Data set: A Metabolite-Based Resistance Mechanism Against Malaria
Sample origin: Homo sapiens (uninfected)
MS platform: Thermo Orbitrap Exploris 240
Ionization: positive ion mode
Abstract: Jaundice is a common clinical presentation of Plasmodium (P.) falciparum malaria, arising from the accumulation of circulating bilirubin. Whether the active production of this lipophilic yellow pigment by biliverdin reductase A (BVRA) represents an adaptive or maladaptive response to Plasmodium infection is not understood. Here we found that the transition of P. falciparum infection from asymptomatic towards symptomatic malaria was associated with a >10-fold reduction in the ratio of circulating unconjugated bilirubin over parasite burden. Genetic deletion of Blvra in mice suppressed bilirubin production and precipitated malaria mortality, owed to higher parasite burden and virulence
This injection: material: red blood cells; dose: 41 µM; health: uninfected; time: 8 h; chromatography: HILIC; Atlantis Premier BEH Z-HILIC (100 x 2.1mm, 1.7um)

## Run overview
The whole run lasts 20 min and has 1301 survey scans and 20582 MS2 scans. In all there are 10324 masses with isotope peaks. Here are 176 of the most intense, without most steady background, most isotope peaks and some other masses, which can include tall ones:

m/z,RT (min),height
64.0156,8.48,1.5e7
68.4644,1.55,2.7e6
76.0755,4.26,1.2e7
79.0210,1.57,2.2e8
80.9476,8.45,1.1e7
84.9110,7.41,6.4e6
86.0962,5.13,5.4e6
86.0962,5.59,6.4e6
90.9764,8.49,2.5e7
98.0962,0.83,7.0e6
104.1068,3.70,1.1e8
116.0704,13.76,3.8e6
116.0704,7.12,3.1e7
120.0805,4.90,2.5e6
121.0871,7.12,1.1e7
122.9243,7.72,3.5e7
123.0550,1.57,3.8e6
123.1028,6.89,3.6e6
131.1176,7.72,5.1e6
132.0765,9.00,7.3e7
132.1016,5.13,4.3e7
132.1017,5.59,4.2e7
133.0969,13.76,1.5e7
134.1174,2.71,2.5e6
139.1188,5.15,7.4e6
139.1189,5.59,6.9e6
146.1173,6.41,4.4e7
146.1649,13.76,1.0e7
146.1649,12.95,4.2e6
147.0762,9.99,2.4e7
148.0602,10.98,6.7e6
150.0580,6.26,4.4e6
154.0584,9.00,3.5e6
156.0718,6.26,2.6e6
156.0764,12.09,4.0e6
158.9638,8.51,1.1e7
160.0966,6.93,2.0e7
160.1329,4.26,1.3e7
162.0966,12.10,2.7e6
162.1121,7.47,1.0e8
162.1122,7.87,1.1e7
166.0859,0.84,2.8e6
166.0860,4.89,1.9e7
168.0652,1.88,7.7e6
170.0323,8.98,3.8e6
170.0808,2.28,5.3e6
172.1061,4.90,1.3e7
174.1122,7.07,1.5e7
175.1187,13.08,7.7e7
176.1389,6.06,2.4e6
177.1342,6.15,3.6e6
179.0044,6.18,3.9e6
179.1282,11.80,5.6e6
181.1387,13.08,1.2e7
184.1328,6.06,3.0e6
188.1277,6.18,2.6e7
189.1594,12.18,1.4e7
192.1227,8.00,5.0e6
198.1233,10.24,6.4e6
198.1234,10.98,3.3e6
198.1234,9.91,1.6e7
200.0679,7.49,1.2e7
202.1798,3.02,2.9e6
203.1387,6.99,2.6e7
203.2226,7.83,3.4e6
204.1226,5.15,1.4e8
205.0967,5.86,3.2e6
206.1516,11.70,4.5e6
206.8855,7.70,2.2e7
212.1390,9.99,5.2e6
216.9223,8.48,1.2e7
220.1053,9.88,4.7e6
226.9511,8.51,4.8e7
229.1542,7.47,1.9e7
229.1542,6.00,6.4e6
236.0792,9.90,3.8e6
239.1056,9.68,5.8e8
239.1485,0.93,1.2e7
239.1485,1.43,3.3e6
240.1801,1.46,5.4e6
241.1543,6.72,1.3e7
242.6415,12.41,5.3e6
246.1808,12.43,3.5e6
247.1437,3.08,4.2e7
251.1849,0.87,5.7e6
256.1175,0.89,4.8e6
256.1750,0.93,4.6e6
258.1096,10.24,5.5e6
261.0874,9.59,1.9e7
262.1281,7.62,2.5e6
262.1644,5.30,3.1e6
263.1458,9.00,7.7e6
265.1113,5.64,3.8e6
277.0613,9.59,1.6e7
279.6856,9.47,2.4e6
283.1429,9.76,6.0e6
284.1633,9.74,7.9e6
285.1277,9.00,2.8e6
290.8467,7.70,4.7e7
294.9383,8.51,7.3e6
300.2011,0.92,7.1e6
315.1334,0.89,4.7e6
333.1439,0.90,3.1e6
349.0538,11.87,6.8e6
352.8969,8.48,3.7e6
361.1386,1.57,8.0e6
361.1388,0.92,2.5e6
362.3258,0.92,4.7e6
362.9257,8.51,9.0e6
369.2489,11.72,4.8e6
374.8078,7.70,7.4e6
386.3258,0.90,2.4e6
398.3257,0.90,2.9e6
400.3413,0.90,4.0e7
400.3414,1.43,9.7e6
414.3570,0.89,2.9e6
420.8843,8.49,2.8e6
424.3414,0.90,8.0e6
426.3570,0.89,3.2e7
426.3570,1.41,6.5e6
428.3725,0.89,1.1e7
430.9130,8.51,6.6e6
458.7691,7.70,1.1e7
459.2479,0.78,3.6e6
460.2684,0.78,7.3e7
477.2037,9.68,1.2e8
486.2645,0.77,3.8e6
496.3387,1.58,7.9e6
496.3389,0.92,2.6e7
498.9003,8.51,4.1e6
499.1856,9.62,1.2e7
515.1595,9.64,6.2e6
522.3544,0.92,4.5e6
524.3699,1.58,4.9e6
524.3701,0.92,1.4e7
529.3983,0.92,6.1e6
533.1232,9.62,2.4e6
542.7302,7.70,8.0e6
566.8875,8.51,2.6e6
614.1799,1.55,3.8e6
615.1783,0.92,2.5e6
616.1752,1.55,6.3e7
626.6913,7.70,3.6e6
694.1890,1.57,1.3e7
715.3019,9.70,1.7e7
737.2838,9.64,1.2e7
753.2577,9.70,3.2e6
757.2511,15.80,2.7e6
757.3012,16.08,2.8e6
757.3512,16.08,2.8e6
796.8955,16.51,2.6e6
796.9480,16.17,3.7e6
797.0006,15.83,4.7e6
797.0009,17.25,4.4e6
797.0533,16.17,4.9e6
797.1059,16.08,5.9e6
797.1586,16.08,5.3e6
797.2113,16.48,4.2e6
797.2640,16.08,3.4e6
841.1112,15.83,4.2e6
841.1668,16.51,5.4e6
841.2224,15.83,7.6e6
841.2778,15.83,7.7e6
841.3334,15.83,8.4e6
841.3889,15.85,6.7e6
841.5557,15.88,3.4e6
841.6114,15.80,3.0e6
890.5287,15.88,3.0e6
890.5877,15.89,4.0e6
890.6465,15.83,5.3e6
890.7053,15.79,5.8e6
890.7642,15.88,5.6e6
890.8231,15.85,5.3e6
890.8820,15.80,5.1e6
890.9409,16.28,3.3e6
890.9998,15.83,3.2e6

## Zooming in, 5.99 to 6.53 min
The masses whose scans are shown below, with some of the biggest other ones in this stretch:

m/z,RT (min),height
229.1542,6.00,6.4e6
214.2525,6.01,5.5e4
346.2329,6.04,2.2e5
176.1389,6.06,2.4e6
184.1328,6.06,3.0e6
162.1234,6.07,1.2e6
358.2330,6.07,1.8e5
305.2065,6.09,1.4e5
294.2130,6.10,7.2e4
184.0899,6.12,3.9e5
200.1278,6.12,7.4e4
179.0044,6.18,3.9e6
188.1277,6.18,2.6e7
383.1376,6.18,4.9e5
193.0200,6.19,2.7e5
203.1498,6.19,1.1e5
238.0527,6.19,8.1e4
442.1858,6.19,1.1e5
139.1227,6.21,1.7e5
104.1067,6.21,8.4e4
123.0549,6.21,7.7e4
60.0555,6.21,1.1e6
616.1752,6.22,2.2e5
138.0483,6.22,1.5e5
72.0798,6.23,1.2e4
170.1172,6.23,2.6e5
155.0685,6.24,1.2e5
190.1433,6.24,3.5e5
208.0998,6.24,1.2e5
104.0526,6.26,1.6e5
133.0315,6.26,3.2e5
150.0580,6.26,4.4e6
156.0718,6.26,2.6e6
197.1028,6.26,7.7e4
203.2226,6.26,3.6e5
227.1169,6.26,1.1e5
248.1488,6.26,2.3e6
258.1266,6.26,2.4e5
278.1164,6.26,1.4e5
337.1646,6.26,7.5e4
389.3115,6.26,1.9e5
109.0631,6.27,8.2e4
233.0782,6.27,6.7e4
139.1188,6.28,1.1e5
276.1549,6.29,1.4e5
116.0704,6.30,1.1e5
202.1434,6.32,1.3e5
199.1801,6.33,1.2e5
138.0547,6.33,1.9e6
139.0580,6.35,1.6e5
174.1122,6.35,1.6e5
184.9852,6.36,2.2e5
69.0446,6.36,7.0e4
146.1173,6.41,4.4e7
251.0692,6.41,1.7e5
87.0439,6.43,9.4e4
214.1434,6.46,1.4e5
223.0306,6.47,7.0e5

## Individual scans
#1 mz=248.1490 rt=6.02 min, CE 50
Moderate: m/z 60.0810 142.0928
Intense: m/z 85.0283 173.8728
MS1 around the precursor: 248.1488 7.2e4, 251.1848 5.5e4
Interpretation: Likely the lipid CAR 4:0;O (C11H21NO5, [M+H]+).

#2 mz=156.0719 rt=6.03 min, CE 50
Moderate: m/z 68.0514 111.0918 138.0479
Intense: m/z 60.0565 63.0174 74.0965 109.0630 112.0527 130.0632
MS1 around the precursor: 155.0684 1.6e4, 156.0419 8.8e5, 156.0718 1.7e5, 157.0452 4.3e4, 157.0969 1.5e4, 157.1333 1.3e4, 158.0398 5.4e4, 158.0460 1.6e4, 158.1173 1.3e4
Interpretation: By mass alone: 111.0918 C6H11N2+. The spectrum may be mixed.

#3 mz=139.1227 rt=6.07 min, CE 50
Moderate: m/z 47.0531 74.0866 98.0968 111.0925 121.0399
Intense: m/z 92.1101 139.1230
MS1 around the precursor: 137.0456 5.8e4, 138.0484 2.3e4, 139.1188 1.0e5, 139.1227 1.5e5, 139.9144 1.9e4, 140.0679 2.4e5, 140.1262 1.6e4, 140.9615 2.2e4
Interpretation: Ion formula C8H15N2+; adduct and structure open. This scan alone may not settle the call.

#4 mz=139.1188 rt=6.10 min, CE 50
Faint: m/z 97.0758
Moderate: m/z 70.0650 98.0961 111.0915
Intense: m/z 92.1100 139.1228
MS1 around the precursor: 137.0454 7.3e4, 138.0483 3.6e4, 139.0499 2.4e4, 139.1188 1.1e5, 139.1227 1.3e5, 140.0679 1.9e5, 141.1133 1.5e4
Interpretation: Unknown. The spectrum may be mixed.

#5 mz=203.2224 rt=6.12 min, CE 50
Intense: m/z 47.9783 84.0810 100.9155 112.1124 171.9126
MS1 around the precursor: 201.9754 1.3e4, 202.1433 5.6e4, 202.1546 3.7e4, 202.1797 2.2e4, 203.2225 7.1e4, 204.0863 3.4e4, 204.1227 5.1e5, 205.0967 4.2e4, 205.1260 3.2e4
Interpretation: Tentative composition C10H27N4+. Much of the strong signal is not assigned to this ion.

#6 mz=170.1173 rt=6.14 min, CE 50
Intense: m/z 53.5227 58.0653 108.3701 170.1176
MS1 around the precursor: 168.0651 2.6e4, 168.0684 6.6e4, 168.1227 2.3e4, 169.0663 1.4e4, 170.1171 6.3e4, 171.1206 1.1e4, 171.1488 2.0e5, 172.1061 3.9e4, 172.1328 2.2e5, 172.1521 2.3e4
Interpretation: Likely formula C9H15NO2 ([M+H]+, ion C9H16NO2+). This scan alone may not settle the call.
Possible structures for C9H16NO2 [M]+ (probability):
  COC(=O)C1=CCC[N+](C)(C)C1, p=0.14
  not listed, p=0.86

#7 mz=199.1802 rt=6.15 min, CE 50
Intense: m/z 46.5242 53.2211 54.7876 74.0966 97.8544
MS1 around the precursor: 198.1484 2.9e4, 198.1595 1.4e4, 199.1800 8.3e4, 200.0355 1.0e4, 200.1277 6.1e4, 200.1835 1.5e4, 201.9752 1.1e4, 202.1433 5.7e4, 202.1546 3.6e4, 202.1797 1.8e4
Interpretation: Ion formula C11H23N2O+; adduct and structure open. This scan alone may not settle the call. Much of the strong signal is not assigned to this ion.

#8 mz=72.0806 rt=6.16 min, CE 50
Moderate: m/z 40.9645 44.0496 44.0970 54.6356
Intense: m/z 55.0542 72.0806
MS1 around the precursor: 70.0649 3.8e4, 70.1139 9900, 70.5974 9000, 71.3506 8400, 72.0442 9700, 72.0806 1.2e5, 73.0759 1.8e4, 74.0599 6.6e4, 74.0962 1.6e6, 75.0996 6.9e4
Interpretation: Losses from the precursor: NH3 to 55.0542, C2H4 to 44.0496. Likely formula C4H9N ([M+H]+, ion C4H10N+).
Possible structures for C4H9N [M+H]+ (probability):
  Pyrrolidine, C1CCNC1, p=0.18
  not listed, p=0.82

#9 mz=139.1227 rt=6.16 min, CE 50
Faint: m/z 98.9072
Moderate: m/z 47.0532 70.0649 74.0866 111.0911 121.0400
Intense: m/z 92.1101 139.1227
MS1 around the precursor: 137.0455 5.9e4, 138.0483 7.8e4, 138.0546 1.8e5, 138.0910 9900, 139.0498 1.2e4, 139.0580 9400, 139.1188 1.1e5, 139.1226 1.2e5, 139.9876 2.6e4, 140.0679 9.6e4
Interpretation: Tentative composition C8H15N2+. This scan alone may not settle the call. The spectrum may be mixed.

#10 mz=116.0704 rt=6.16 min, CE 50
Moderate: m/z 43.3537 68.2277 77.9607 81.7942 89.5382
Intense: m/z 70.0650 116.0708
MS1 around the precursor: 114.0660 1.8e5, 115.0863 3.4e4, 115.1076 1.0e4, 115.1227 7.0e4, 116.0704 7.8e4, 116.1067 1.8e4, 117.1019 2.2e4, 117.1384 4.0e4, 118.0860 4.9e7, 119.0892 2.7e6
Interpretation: Losses from the precursor: CH2O2 to 70.0650. Likely formula C5H9NO2 ([M+H]+, ion C5H10NO2+). Class: Carboxylic acids and derivatives. This scan alone may not settle the call.
Possible structures for C5H9NO2 [M+H]+ (probability):
  Proline, O=C(O)C1CCCN1, p=0.33
  not listed, p=0.67

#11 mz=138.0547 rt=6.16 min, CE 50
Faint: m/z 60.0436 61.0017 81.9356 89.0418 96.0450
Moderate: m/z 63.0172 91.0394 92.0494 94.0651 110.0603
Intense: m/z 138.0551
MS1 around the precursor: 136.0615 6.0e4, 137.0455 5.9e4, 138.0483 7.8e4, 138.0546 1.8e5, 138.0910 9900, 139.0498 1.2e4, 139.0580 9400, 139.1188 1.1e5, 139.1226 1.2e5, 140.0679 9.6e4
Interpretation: Losses from the precursor: CO to 110.0603, C2H2O to 96.0450, CO2 to 94.0651, CH2O2 to 92.0494. Ion formula C7H8NO2+; adduct and structure open.

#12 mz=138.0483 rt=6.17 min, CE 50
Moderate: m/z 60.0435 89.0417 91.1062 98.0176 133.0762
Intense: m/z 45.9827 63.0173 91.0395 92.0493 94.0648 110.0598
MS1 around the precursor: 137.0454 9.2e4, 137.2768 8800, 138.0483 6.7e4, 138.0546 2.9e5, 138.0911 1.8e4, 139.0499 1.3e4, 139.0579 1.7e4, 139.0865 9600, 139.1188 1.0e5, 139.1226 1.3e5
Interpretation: Losses from the precursor: C2H5NO2 to 63.0173. The spectrum may be mixed.

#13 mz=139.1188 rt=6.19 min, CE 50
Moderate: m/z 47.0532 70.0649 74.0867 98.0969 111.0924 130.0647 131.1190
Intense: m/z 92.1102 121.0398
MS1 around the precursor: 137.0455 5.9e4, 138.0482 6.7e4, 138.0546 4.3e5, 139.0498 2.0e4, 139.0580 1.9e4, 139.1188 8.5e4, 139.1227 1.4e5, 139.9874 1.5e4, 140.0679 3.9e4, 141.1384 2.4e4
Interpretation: Unassigned. The spectrum may be mixed.

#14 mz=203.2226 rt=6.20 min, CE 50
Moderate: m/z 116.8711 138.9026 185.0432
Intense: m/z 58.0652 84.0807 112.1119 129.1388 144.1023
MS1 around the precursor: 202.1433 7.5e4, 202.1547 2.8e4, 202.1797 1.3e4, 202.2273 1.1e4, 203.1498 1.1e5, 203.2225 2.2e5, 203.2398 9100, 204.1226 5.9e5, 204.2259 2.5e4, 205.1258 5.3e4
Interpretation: Ion formula C10H27N4+; adduct and structure open. This scan alone may not settle the call. Much of the strong signal is not assigned to this ion.

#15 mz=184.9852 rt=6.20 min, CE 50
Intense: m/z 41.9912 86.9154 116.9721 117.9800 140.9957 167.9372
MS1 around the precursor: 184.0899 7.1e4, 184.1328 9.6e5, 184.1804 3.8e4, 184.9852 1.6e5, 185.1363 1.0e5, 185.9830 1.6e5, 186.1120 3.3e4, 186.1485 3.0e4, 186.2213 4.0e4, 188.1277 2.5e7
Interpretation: Likely inorganic or metal-containing ion.

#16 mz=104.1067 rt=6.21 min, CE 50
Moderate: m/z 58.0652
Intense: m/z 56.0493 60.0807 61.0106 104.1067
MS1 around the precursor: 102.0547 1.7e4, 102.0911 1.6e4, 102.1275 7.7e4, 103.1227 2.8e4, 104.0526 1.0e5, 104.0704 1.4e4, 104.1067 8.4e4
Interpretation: Ion formula C5H14NO+; adduct and structure open. Class: Organonitrogen compounds. The spectrum may be mixed.

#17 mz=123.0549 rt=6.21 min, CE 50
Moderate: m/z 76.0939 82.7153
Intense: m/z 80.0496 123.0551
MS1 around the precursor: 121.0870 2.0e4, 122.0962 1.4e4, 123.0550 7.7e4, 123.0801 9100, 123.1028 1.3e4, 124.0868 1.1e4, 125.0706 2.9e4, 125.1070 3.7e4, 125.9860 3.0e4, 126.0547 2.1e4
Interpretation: Losses from the precursor: HNCO to 80.0496. Likely formula C6H6N2O ([M+H]+, ion C6H7N2O+). This scan alone may not settle the call.
Possible structures for C6H6N2O [M+H]+ (probability):
  Nicotinamide, NC(=O)c1cccnc1, p=0.39
  Isonicotinamide, NC(=O)c1ccncc1, p=0.07
  4H-pyrrolo[1,2-e][1,2,5]oxadiazine, C1=NOc2cccn2C1, p=0.04
  not listed, p=0.50

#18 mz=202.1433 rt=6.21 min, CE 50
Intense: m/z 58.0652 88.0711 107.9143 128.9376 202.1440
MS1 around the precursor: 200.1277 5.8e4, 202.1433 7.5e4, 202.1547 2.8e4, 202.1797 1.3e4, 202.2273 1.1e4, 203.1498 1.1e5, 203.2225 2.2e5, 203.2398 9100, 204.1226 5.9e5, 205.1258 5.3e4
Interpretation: Tentative composition C10H20NO3+.

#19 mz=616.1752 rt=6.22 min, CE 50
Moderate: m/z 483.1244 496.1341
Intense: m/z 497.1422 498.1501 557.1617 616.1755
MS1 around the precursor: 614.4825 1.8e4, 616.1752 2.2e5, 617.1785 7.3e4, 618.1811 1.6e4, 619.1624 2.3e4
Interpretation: Tentative formulas, best first: C24H36NNaO14P+, score 0.23.

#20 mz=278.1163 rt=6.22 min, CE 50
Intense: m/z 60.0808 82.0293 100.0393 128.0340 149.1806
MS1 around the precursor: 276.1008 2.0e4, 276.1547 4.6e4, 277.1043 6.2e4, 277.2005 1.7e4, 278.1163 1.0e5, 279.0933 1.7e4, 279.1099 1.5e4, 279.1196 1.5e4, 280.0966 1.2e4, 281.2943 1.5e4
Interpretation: Tentative composition C10H20N3O4S+. This scan alone may not settle the call.

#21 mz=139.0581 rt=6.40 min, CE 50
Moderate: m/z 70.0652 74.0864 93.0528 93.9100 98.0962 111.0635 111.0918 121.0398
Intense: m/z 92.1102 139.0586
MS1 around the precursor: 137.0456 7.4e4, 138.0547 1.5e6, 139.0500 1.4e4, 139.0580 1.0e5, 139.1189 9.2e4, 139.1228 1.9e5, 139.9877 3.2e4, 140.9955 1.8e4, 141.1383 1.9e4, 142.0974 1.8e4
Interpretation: Ion formula C7H8NO2+; adduct and structure open. The selected precursor is its M+1 isotope peak. The spectrum may be mixed.

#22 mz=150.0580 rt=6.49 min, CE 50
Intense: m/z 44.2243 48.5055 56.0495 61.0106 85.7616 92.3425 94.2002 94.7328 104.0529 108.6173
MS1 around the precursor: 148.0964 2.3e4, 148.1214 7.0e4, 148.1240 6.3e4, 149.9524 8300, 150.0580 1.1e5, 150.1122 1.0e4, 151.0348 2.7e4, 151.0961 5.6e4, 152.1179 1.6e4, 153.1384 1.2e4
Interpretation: Losses from the precursor: CH2O2 to 104.0529. Likely formula C5H11NO2S ([M+H]+, ion C5H12NO2S+).
Possible structures for C5H11NO2S [M+H]+ (probability):
  Methionine, CSCCC(N)C(=O)O, p=0.43
  not listed, p=0.57

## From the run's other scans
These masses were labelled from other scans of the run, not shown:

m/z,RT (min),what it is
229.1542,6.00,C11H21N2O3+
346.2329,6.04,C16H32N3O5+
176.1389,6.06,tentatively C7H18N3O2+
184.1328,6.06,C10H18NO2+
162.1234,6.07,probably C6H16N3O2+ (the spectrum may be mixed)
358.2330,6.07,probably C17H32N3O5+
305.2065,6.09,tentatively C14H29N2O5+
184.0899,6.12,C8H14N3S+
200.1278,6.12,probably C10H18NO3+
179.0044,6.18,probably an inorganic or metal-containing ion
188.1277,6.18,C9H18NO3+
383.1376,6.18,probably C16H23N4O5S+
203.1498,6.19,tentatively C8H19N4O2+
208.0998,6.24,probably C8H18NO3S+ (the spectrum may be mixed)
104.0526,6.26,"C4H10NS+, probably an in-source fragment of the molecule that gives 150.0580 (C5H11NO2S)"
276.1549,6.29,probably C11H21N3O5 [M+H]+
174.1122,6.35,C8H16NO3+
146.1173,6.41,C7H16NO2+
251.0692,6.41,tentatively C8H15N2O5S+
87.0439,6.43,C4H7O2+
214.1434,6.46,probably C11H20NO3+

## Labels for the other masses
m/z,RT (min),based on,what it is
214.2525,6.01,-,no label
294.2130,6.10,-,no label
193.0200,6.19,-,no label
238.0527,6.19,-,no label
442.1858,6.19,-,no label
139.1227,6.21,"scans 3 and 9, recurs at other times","probably C8H15N2+ (perhaps background, or a peak's tail)"
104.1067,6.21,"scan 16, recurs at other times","C5H14NO+ (the spectrum may be mixed) (perhaps background, or a peak's tail)"
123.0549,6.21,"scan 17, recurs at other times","probably C6H6N2O [M+H]+ (perhaps background, or a peak's tail)"
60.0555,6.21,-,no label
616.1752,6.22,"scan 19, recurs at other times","no label (perhaps background, or a peak's tail)"
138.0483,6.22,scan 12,no label
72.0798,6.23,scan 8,probably C4H9N [M+H]+
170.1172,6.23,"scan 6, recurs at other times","probably C9H15NO2 [M+H]+ (perhaps background, or a peak's tail)"
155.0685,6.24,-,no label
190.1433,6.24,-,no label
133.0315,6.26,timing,probably [M+H-NH3]+ of the molecule that gives 150.0580 (C5H11NO2S)
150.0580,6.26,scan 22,probably C5H11NO2S [M+H]+
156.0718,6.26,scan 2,no label
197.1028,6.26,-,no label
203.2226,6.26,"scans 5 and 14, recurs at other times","tentatively C10H27N4+ (the spectrum may be mixed) (perhaps background, or a peak's tail)"
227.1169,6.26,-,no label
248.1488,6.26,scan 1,"likely CAR 4:0;O, C11H21NO5 [M+H]+"
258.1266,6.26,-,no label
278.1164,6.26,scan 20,tentatively C10H20N3O4S+
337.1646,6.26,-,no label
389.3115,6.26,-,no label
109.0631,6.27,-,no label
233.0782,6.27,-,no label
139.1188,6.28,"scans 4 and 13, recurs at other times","no label (perhaps background, or a peak's tail)"
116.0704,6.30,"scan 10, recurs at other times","probably C5H9NO2 [M+H]+ (perhaps background, or a peak's tail)"
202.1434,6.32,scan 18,tentatively C10H20NO3+
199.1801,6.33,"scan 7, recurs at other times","probably C11H23N2O+ (the spectrum may be mixed) (perhaps background, or a peak's tail)"
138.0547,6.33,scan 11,probably C7H8NO2+
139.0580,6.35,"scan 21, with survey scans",probably an isotope peak of 138.0547
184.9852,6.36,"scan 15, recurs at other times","probably an inorganic or metal-containing ion (perhaps background, or a peak's tail)"
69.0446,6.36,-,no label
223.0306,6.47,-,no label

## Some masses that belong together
- At 6.26 min, 3 masses probably come from one molecule, C5H11NO2S: 150.0580 [M+H]+, 133.0315 [M+H-NH3]+ and 104.0526 fragment.